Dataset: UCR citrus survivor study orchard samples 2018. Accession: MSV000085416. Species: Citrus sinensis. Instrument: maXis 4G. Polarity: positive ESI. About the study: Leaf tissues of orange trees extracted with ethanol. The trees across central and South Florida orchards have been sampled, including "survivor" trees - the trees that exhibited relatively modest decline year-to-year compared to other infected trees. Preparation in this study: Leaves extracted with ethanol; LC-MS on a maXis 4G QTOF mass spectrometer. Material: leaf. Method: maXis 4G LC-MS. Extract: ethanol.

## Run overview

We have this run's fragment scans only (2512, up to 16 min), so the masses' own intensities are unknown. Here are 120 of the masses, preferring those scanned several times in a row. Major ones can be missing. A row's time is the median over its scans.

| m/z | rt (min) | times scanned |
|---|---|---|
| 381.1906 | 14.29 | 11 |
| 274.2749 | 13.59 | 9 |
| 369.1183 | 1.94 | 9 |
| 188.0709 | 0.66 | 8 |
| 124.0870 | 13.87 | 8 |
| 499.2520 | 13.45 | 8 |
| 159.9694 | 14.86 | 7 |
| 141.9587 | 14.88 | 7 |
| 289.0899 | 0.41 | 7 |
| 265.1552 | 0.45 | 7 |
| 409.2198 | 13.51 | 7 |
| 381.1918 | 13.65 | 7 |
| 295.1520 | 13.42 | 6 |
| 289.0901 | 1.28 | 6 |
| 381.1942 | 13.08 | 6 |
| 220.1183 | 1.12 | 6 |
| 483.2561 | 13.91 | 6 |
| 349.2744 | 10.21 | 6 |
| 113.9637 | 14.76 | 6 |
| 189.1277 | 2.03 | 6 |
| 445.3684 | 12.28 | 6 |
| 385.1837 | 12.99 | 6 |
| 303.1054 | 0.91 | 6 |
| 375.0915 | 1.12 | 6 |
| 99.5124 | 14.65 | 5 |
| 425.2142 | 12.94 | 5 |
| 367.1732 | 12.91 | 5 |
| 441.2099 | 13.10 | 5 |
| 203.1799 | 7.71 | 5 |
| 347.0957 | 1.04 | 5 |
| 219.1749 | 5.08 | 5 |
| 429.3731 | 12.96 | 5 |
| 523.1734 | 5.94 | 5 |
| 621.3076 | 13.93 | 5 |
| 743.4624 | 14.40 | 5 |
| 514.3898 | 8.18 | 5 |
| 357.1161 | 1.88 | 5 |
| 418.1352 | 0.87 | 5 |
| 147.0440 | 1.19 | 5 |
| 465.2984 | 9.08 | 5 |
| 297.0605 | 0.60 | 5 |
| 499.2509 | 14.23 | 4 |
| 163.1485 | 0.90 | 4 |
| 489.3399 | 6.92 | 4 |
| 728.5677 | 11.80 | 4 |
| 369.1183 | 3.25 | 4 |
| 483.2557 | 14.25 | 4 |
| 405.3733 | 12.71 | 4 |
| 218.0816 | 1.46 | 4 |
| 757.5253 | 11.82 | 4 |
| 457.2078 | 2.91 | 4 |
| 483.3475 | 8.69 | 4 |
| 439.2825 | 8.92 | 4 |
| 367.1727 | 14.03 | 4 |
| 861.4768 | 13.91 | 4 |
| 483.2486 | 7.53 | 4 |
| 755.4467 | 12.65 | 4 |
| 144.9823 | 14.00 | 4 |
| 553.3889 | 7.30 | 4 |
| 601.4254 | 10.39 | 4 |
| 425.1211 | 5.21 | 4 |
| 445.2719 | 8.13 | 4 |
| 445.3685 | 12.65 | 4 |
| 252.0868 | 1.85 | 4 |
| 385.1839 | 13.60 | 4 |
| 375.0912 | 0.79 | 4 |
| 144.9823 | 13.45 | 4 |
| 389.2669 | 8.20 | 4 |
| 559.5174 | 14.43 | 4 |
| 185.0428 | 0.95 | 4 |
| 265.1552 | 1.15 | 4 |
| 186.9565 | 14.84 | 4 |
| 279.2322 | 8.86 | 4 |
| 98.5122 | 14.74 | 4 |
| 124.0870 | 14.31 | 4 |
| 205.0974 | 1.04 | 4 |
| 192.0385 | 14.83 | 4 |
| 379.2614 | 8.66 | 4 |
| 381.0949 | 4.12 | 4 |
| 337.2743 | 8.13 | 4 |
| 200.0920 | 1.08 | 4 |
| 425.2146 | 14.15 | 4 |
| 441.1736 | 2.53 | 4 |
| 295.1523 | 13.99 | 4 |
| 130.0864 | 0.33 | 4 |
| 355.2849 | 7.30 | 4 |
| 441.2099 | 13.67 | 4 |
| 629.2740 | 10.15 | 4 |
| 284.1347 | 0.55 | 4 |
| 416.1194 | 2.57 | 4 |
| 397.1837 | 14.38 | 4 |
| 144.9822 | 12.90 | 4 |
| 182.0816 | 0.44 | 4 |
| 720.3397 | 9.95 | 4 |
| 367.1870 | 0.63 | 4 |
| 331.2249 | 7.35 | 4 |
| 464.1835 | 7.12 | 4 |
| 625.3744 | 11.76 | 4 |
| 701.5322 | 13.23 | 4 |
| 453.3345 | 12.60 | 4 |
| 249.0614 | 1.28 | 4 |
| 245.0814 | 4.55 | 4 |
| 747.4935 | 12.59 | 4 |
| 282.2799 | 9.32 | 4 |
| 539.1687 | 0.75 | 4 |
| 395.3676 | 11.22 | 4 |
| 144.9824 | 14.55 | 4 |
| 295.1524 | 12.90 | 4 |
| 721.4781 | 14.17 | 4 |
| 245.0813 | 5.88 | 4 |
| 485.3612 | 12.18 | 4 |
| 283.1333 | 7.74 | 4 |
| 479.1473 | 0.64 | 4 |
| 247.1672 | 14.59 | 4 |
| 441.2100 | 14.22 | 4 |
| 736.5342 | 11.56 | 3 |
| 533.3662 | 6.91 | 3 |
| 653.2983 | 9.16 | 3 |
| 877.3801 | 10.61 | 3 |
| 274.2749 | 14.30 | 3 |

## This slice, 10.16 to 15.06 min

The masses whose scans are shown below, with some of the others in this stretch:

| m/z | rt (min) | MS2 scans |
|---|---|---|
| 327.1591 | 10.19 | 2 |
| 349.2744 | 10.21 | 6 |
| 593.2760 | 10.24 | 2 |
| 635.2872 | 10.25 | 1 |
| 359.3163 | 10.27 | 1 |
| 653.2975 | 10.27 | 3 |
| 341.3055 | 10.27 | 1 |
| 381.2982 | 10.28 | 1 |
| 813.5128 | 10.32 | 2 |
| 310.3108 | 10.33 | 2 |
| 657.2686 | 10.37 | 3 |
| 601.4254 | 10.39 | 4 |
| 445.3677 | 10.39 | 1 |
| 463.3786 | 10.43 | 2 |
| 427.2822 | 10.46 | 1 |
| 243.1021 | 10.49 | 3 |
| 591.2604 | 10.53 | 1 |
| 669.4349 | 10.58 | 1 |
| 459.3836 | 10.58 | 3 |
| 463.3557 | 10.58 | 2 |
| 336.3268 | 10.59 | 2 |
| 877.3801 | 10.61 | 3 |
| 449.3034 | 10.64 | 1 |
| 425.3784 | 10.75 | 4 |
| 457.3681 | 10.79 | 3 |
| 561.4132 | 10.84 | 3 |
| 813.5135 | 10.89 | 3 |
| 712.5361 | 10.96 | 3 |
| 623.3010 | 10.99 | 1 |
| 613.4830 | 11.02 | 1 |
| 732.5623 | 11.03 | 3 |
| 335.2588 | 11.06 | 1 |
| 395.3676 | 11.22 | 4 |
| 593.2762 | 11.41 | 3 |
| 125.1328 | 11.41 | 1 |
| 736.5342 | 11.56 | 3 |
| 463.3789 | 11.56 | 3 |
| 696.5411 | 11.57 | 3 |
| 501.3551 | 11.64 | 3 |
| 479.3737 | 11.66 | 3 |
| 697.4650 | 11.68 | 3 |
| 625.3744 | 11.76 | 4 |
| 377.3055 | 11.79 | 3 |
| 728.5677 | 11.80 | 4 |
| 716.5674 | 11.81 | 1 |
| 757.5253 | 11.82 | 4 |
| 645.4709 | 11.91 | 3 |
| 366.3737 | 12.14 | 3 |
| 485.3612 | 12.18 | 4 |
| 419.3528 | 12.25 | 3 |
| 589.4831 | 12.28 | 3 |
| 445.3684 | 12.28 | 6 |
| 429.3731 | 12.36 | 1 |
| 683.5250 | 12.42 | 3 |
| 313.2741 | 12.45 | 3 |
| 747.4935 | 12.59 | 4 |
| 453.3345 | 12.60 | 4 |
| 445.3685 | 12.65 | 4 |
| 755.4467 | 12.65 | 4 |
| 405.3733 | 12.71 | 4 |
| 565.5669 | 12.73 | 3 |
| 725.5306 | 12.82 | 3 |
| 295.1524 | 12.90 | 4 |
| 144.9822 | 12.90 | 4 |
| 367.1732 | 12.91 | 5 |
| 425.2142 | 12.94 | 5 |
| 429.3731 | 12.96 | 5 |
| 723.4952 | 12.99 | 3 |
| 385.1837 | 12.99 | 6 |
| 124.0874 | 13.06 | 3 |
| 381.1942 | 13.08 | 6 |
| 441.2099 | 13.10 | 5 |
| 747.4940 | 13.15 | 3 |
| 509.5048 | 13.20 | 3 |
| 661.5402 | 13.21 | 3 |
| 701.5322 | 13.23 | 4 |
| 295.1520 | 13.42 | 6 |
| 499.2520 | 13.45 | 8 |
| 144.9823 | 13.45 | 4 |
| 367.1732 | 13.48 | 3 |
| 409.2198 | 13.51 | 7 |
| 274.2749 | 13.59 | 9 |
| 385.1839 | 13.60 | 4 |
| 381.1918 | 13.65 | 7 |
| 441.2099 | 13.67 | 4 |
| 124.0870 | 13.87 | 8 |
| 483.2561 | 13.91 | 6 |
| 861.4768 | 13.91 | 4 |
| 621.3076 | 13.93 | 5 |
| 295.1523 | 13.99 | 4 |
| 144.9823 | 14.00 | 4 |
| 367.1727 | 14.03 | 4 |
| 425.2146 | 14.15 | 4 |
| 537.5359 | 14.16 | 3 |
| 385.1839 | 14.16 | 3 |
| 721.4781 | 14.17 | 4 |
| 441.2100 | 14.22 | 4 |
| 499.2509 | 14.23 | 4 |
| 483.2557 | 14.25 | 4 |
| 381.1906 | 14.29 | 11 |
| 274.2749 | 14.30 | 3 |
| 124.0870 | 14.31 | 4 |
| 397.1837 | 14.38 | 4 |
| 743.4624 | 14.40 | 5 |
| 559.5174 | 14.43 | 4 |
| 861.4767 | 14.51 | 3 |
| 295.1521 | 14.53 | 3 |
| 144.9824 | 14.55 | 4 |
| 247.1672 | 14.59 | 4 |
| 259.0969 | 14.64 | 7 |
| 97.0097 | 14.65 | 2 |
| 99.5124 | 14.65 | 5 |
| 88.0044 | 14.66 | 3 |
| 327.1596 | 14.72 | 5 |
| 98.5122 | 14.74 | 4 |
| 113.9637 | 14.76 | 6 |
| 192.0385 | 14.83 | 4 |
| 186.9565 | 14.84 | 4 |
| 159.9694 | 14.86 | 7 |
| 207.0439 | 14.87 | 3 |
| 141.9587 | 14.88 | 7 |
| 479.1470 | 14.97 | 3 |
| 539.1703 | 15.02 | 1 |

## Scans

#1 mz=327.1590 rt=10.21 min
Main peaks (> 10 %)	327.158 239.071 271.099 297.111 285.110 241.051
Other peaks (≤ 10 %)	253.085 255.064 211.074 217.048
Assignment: Ion formula C20H23O4+; adduct and structure open. A better scan would help confirm this.

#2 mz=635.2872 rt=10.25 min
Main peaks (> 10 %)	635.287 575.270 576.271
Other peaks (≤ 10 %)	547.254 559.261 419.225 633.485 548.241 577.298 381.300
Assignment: C37H39N4O6+; most likely C37H38N4O6 as [M+H]+. No structure assigned. A better scan would help confirm this. Confidence 0.85.
Peak assignments: 419.225 C30H29NO+•; 547.254 C30H35N4O6+ (C7H4 lost); 548.241 C33H32N4O4+•; 559.261 C36H35N2O4+ (CH4N2O2 lost); 635.287 C37H39N4O6+ (precursor)

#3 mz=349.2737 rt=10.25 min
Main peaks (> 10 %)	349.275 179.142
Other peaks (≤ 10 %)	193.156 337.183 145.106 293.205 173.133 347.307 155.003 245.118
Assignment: Ion formula C22H37O3+; adduct and structure open.

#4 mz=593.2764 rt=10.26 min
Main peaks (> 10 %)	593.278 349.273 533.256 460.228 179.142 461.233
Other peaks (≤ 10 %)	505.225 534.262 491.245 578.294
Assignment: Ion formula probably C35H37N4O5+. Confidence 0.59.
Peak assignments: 179.142 C10H17N3+•; 460.228 C32H30NO2+ (C3H7N3O3 lost); 491.245 C31H31N4O2+ (C4H6O3 lost); 505.225 C31H29N4O3+ (C4H8O2 lost); 533.256 C33H33N4O3+ (C2H4O2 lost); 593.278 C35H37N4O5+ (precursor)

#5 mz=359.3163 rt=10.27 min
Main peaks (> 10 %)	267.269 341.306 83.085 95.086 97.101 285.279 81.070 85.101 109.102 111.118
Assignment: Tentative: MG 18:0 (C21H42O4, [M+H]+).
Peak assignments: 81.070 C6H9+; 83.085 C6H11+; 85.101 C6H13+; 95.086 C7H11+; 97.101 C7H13+; 109.102 C8H13+; 267.269 C18H35O+ (C3H8O3 lost); 285.279 C18H37O2+ (C3H6O2 lost); 341.306 C21H41O3+ (H2O lost)

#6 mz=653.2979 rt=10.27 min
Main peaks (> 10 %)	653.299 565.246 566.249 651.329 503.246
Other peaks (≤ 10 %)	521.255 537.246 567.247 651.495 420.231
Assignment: Ion formula probably C37H41N4O7+. Another ion of the same compound would help confirm this. Confidence 0.56.
Peak assignments: 521.255 C32H33N4O3+ (C5H8O4 lost); 537.246 C29H35N3O7+•; 565.246 C33H33N4O5+ (C4H8O2 lost); 653.299 C37H41N4O7+ (precursor)

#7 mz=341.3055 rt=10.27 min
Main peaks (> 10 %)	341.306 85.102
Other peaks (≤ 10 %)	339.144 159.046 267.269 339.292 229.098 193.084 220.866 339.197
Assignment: Ion formula C21H41O3+; adduct and structure open.

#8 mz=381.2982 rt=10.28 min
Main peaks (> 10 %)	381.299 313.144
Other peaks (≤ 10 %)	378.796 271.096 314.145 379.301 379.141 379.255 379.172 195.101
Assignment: Elutes with scan 5, and the two masses fit one molecule, C21H42O4, as [M+H]+ there and [M+Na]+ here. The ion is then C21H42NaO4+.

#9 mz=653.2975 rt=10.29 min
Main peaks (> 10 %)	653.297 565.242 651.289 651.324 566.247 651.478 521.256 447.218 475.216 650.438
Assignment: Ion formula probably C37H41N4O7+. Another ion of the same compound would help confirm this.

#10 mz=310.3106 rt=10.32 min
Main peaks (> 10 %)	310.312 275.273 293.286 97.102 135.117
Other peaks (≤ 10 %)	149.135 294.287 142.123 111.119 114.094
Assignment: Probably FA 20:1 amide, C20H39NO, as [M+H]+.

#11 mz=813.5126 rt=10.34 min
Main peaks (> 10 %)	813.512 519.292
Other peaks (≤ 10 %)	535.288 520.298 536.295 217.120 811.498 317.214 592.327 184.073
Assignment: Ion formula probably C45H74NaO11+. Confidence 0.59.
Peak assignments: 217.120 C12H18NaO2+; 519.292 C27H44NaO8+; 535.288 C27H44NaO9+; 536.295 C27H45NaO9+•; 813.512 C45H74NaO11+ (precursor)

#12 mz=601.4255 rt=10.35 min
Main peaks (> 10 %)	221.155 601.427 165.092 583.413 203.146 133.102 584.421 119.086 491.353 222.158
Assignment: Ion formula C40H57O4+; adduct and structure open. A better scan would help confirm this.

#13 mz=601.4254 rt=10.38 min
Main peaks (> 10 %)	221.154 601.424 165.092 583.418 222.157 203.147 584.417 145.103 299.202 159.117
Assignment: Ion formula C40H57O4+; adduct and structure open. A better scan would help confirm this.

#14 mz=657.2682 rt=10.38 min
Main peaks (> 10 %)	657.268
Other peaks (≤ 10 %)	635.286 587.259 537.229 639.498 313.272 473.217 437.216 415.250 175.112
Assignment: Ion formula probably C37H38N4NaO6+. Another ion of the same compound would help confirm this.

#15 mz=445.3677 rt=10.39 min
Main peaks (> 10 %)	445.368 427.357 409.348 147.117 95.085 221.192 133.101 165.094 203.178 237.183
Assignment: Ion formula C29H49O3+; adduct and structure open. Confidence 0.98.
Peak assignments: 95.085 C7H11+; 133.101 C10H13+; 147.117 C11H15+; 409.348 C29H45O+ (2 H2O lost); 427.357 C29H47O2+ (H2O lost); 445.368 C29H49O3+ (precursor)

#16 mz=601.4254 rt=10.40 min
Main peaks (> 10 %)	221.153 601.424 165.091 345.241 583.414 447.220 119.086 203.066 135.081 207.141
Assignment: Ion formula probably C40H57O4+.

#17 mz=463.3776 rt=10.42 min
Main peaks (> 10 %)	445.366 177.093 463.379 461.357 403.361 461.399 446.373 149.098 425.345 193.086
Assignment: Ion formula C29H51O4+; adduct and structure open. A better scan would help confirm this. Much of the strong signal is not assigned to this ion.

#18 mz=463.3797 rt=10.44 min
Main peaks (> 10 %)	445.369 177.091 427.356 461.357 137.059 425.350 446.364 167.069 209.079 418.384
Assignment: Ion formula probably C29H51O4+.

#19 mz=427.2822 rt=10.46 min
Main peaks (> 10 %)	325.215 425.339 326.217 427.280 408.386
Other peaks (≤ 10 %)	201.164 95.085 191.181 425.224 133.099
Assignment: Ion formula C25H40NaO4+; adduct and structure open. A better scan would help confirm this.

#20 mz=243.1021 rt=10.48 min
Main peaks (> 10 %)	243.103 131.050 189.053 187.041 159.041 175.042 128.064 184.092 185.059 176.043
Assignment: Ion formula C15H15O3+; adduct and structure open.

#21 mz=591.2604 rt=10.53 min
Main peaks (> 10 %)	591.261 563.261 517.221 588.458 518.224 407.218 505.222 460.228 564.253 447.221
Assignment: Ion formula probably C35H35N4O5+. A better scan would help confirm this.

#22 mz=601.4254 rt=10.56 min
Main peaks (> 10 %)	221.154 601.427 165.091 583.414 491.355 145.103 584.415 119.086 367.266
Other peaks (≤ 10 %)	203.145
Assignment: Ion formula C40H57O4+; adduct and structure open. A better scan would help confirm this. Confidence 0.94.
Peak assignments: 119.086 C9H11+; 165.091 C10H13O2+; 221.154 C14H21O2+; 583.414 C40H55O3+ (H2O lost); 601.427 C40H57O4+ (precursor)

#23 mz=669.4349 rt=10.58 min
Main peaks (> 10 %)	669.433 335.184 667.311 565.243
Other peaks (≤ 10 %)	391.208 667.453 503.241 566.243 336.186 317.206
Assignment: Ion formula probably C40H61O8+. A better scan would help confirm this.

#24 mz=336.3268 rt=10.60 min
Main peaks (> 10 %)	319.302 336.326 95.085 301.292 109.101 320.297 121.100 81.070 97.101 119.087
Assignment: Ion formula C22H42NO+; adduct and structure open.

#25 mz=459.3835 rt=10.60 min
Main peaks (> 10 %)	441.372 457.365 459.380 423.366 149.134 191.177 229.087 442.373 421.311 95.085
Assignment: Ion formula C30H51O3+; adduct and structure open.

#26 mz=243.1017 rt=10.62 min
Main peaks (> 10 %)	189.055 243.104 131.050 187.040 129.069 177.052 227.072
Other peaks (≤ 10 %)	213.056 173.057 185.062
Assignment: Mass differences fit C4H8 to 187.040. Tentative formulas, best first: C15H15O3+ 0.17.

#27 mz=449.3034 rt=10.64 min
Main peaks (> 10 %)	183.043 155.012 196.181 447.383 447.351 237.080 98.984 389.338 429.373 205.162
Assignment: Ion formula probably C23H46O6P+.

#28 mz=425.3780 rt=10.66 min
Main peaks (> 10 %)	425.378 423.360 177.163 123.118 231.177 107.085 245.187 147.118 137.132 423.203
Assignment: Ion formula C30H49O+; adduct and structure open.

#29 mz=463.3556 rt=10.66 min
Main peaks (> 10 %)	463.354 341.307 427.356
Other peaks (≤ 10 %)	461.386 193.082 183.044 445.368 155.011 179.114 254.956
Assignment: Ion formula probably C30H48NaO2+. Another ion of the same compound would help confirm this.

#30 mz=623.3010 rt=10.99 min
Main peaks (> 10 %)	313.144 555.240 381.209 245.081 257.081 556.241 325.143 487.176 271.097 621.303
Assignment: C39H43O7+; most likely C39H42O7 as [M+H]+. No structure assigned. Confidence 0.90.
Peak assignments: 245.081 C14H13O4+; 257.081 C15H13O4+; 271.097 C16H15O4+; 313.144 C19H21O4+; 325.143 C20H21O4+; 487.176 C29H27O7+ (C10H16 lost); 555.240 C34H35O7+ (C5H8 lost)

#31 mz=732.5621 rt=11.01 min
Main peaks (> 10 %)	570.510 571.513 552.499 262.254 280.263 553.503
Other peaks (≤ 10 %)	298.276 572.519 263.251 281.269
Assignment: C40H78NO10+; most likely C40H77NO10 as [M+H]+. No structure assigned. Confidence 0.95.
Peak assignments: 262.254 C18H32N+; 280.263 C18H34NO+; 552.499 C34H66NO4+ (C6H12O6 lost); 570.510 C34H68NO5+ (C6H10O5 lost)

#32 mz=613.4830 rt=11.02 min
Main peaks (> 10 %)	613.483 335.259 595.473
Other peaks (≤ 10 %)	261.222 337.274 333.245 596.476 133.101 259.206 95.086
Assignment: C39H65O5+; most likely C39H64O5 as [M+H]+. No structure assigned. Confidence 0.94. Class: Glycerolipids.
Peak assignments: 95.086 C7H11+; 133.101 C10H13+; 259.206 C18H27O+; 261.222 C18H29O+; 335.259 C21H35O3+; 337.274 C21H37O3+; 595.473 C39H63O4+ (H2O lost); 613.483 C39H65O5+ (precursor)

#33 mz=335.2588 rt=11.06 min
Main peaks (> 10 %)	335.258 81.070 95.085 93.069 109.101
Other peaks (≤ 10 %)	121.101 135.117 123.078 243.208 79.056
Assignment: Ion formula C21H35O3+; adduct and structure open. Confidence 0.98.
Peak assignments: 81.070 C6H9+; 93.069 C7H9+; 95.085 C7H11+; 109.101 C8H13+; 121.101 C9H13+; 135.117 C10H15+; 335.258 C21H35O3+ (precursor)
Structure candidates for C21H34O3 [M+H]+, most likely first: 0.10 CC(=O)OC1CC(C)=CCCC(C)=CCC2(C(C)C)CCC1(C)O2; 0.90 other

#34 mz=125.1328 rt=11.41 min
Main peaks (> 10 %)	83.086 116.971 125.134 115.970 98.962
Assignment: Ion formula C9H17+; adduct and structure open. Confidence 0.98.
Peak assignments: 83.086 C6H11+ (C3H6 lost); 125.134 C9H17+ (precursor)

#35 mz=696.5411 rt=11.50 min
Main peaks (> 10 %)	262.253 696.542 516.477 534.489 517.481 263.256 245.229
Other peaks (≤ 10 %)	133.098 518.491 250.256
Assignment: Ion formula C40H74NO8+; adduct and structure open. Confidence 1.00.
Peak assignments: 262.253 C18H32N+; 516.477 C34H62NO2+ (C6H12O6 lost); 534.489 C34H64NO3+ (C6H10O5 lost); 696.542 C40H74NO8+ (precursor)

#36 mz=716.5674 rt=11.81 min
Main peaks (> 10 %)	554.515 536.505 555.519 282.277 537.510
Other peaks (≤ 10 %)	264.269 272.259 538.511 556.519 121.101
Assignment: [M+H-H2O]+ of HexCer 34:0;O4, C40H79NO10. Confidence 0.94.
Peak assignments: 121.101 C9H13+; 264.269 C18H34N+; 272.259 C16H34NO2+; 536.505 C34H66NO3+ (C6H12O6 lost); 554.515 C34H68NO4+ (C6H10O5 lost)

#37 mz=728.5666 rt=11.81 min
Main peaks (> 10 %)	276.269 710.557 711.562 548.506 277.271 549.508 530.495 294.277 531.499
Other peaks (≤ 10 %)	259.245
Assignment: [M+H]+ of HexCer 35:2;O3, C41H77NO9. Confidence 0.95.
Peak assignments: 276.269 C19H34N+; 530.495 C35H64NO2+ (C6H14O7 lost); 531.499 C32H67O5+ (C9H11NO4 lost); 548.506 C35H66NO3+ (C6H12O6 lost); 710.557 C41H76NO8+ (H2O lost)

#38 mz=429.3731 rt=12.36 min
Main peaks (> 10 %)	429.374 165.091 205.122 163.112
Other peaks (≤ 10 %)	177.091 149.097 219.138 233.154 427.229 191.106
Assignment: Ion formula C29H49O2+; adduct and structure open. Confidence 0.98.
Peak assignments: 149.097 C10H13O+; 163.112 C11H15O+; 165.091 C10H13O2+; 177.091 C11H13O2+; 191.106 C12H15O2+; 205.122 C13H17O2+; 219.138 C14H19O2+; 233.154 C15H21O2+ (C14H28 lost); 429.374 C29H49O2+ (precursor)
Structure candidates for C29H48O2 [M+H]+, most likely first: 0.26 Cc1c(C)c2c(c(C)c1O)CCC(C)(C=CCC(C)CCCC(C)CCCC(C)C)O2; 0.74 other

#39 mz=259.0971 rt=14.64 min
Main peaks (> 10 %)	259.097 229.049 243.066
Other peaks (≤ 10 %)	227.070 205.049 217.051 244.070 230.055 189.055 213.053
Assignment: C15H15O4+; most likely C15H14O4 as [M+H]+. No structure assigned. Confidence 0.88.
Peak assignments: 189.055 C11H9O3+ (C4H6O lost); 205.049 C11H9O4+ (C4H6 lost); 227.070 C14H11O3+ (CH4O lost); 229.049 C13H9O4+ (C2H6 lost); 243.066 C14H11O4+ (CH4 lost); 259.097 C15H15O4+ (precursor)
Structure candidates for C15H14O4 [M+H]+, most likely first: 0.24 Xanthoxyletin, COc1c2c(cc3oc(=O)ccc13)OC(C)(C)C=C2; 0.07 5-Methoxyseselin, COc1cc2c(c3oc(=O)ccc13)C=CC(C)(C)O2; 0.69 other

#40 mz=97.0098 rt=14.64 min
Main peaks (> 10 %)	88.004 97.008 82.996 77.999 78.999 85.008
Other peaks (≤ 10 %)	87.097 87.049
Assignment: Ion formula probably C2H3F2O2+. A better scan would help confirm this. Much of the strong signal is not assigned to this ion.

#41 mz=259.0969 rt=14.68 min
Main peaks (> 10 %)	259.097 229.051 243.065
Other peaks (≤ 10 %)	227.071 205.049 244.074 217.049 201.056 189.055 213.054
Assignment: C15H15O4+; most likely C15H14O4 as [M+H]+. No structure assigned. Confidence 0.88.
Peak assignments: 189.055 C11H9O3+ (C4H6O lost); 205.049 C11H9O4+ (C4H6 lost); 213.054 C13H9O3+ (C2H6O lost); 217.049 C12H9O4+ (C3H6 lost); 227.071 C14H11O3+ (CH4O lost); 229.051 C13H9O4+ (C2H6 lost); 243.065 C14H11O4+ (CH4 lost); 244.074 C14H12O4+•; 259.097 C15H15O4+ (precursor)
Structure candidates for C15H14O4 [M+H]+, most likely first: 0.24 Xanthoxyletin, COc1c2c(cc3oc(=O)ccc13)OC(C)(C)C=C2; 0.07 5-Methoxyseselin, COc1cc2c(c3oc(=O)ccc13)C=CC(C)(C)O2; 0.69 other

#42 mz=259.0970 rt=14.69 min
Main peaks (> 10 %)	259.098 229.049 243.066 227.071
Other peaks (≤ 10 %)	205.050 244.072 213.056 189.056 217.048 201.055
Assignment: C15H15O4+; most likely C15H14O4 as [M+H]+. No structure assigned. Confidence 0.88.
Peak assignments: 201.055 C12H9O3+ (C3H6O lost); 205.050 C11H9O4+ (C4H6 lost); 227.071 C14H11O3+ (CH4O lost); 229.049 C13H9O4+ (C2H6 lost); 243.066 C14H11O4+ (CH4 lost); 259.098 C15H15O4+ (precursor)
Structure candidates for C15H14O4 [M+H]+, most likely first: 0.24 Xanthoxyletin, COc1c2c(cc3oc(=O)ccc13)OC(C)(C)C=C2; 0.07 5-Methoxyseselin, COc1cc2c(c3oc(=O)ccc13)C=CC(C)(C)O2; 0.69 other

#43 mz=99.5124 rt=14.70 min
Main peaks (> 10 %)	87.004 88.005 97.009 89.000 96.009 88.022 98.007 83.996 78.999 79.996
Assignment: Not annotated.

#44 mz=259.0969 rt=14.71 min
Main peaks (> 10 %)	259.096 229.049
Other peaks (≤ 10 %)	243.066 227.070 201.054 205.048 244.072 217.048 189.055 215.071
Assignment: C15H15O4+; most likely C15H14O4 as [M+H]+. No structure assigned. Confidence 0.90.
Peak assignments: 189.055 C11H9O3+ (C4H6O lost); 201.054 C12H9O3+ (C3H6O lost); 215.071 C13H11O3+ (C2H4O lost); 227.070 C14H11O3+ (CH4O lost); 229.049 C13H9O4+ (C2H6 lost); 243.066 C14H11O4+ (CH4 lost); 259.096 C15H15O4+ (precursor)
Structure candidates for C15H14O4 [M+H]+, most likely first: 0.24 Xanthoxyletin, COc1c2c(cc3oc(=O)ccc13)OC(C)(C)C=C2; 0.07 5-Methoxyseselin, COc1cc2c(c3oc(=O)ccc13)C=CC(C)(C)O2; 0.69 other

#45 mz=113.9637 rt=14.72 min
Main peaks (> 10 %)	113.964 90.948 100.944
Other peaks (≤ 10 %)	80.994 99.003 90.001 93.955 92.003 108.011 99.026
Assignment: Probably not a sample metabolite as such: iron adduct ion, FeC2H4NO+. A better scan would help confirm this. Confidence 0.94.

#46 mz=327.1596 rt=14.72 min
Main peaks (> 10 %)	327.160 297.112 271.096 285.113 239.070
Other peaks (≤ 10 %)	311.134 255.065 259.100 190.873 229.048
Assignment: C20H23O4+; most likely C20H22O4 as [M+H]+. No structure assigned.

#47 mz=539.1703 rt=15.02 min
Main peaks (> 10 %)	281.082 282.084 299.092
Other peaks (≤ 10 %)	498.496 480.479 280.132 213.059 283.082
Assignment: Ion formula C30H28NaO8+; adduct and structure open. Confidence 0.99.
Peak assignments: 281.082 C17H13O4+; 299.092 C17H15O5+

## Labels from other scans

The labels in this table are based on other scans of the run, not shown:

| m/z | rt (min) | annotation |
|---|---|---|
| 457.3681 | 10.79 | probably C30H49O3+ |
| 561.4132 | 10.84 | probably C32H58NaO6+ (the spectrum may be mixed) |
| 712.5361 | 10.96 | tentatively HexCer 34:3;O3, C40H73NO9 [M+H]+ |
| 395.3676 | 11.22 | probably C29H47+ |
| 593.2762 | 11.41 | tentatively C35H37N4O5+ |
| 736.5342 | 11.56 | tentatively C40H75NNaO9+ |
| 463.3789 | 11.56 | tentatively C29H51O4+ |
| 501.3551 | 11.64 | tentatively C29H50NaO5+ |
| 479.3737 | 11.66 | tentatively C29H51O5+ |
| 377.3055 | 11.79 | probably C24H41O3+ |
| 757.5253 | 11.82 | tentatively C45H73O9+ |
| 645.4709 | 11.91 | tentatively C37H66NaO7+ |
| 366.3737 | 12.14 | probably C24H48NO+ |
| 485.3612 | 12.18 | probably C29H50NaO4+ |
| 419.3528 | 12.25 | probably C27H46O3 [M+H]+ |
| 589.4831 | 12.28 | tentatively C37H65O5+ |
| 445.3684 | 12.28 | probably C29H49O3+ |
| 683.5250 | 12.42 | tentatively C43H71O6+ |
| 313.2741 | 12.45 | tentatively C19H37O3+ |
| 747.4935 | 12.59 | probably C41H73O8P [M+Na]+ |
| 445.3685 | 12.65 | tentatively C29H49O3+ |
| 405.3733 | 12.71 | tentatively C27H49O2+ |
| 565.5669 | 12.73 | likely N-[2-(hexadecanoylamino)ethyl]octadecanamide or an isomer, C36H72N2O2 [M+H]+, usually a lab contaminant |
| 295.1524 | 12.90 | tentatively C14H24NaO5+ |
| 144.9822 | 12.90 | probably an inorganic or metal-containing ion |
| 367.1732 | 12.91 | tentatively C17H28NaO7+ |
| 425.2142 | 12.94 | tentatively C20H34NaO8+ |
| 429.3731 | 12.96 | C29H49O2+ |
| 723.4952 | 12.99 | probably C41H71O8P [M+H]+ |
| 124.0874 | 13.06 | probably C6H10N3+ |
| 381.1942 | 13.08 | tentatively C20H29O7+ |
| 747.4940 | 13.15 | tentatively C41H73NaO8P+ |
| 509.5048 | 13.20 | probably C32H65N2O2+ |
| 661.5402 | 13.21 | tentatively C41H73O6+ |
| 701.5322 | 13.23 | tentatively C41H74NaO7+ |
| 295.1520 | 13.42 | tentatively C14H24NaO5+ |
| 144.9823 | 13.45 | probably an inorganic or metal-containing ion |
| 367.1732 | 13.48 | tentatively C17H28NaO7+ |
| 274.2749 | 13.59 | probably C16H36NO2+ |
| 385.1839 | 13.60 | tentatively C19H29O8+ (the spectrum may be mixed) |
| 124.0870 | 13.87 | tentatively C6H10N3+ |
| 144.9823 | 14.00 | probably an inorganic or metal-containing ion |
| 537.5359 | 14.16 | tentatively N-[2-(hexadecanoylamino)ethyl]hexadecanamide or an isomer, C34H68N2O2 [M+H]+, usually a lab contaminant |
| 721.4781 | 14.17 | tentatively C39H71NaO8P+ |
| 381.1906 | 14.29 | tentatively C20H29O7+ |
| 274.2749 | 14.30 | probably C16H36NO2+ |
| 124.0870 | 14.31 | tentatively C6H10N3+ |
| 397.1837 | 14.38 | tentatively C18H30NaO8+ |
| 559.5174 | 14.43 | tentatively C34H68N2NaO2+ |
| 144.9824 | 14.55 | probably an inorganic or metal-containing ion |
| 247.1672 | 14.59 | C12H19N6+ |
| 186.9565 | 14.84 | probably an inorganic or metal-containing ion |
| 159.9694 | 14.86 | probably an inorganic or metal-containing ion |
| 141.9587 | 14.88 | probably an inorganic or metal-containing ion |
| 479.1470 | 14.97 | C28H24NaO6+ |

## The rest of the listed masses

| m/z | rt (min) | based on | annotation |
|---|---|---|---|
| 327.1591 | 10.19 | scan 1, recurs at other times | probably C20H23O4+ (perhaps background, or a peak's tail) |
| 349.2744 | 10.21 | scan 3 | probably C22H37O3+ |
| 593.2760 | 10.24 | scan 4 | tentatively C35H37N4O5+ |
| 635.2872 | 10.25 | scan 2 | probably C37H38N4O6 [M+H]+ |
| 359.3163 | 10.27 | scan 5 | tentatively MG 18:0 or an isomer, C21H42O4 [M+H]+ |
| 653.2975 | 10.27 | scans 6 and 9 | tentatively C37H41N4O7+ |
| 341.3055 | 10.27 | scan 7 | probably C21H41O3+ |
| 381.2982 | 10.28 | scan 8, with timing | probably [M+Na]+ of the molecule that gives 359.3163 (tentatively MG 18:0 or an isomer) |
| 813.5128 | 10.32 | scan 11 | tentatively C45H74NaO11+ |
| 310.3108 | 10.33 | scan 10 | likely FA 20:1 amide, C20H39NO [M+H]+ |
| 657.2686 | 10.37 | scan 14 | tentatively C37H38N4NaO6+ |
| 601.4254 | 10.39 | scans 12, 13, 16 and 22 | probably C40H57O4+ |
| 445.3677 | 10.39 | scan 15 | C29H49O3+ |
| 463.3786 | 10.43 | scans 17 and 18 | probably C29H51O4+ (the spectrum may be mixed) |
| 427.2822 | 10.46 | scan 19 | probably C25H40NaO4+ |
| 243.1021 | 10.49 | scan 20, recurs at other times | probably C15H15O3+ (perhaps background, or a peak's tail) |
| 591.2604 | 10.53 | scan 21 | tentatively C35H35N4O5+ |
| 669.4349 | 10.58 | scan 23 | tentatively C40H61O8+ |
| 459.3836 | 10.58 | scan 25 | probably C30H51O3+ |
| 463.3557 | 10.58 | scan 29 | tentatively C30H48NaO2+ |
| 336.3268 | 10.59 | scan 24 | probably C22H42NO+ |
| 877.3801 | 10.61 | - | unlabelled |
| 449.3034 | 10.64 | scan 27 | tentatively C23H46O6P+ |
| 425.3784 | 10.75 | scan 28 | probably C30H49O+ |
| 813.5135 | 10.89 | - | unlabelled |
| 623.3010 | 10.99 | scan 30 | probably C39H42O7 [M+H]+ |
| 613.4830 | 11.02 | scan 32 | probably C39H64O5 [M+H]+ |
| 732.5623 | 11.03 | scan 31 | probably C40H77NO10 [M+H]+ |
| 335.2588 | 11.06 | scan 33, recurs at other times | C21H35O3+ (perhaps background, or a peak's tail) |
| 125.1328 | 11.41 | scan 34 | C9H17+ |
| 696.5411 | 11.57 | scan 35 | C40H74NO8+ |
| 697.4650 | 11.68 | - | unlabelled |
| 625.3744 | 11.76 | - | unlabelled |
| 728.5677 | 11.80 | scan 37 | HexCer 35:2;O3, C41H77NO9 [M+H]+ |
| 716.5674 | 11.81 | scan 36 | HexCer 34:0;O4, C40H79NO10 [M+H-H2O]+ |
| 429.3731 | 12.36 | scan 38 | C29H49O2+ |
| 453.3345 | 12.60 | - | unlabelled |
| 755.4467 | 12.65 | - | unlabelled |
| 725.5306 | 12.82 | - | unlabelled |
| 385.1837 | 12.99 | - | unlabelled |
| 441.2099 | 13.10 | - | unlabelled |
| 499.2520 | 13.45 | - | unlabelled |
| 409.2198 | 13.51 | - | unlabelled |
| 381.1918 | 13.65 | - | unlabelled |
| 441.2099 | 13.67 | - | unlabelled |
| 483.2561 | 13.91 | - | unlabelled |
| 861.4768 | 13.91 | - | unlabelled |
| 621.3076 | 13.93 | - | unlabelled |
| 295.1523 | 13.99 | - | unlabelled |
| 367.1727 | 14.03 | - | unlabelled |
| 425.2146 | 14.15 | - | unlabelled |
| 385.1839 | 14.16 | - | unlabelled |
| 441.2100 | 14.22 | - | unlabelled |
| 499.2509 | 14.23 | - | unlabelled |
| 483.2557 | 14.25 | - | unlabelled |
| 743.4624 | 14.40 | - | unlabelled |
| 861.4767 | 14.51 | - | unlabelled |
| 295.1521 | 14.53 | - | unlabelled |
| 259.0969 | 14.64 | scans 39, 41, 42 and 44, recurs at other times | probably C15H14O4 [M+H]+ (perhaps background, or a peak's tail) |
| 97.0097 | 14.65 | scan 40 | tentatively C2H3F2O2+ (the spectrum may be mixed) |
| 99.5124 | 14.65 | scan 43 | unlabelled |
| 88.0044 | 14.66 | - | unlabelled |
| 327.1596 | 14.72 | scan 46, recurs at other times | probably C20H22O4 [M+H]+ (perhaps background, or a peak's tail) |
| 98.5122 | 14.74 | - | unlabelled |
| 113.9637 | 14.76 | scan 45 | probably an iron adduct ion |
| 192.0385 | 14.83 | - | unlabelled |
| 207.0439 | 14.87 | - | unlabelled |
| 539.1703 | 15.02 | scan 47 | C30H28NaO8+ |

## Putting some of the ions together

- At 10.27 min, 2 masses probably come from one molecule, tentatively MG 18:0 or an isomer (C21H42O4): 359.3163 [M+H]+ and 381.2982 [M+Na]+.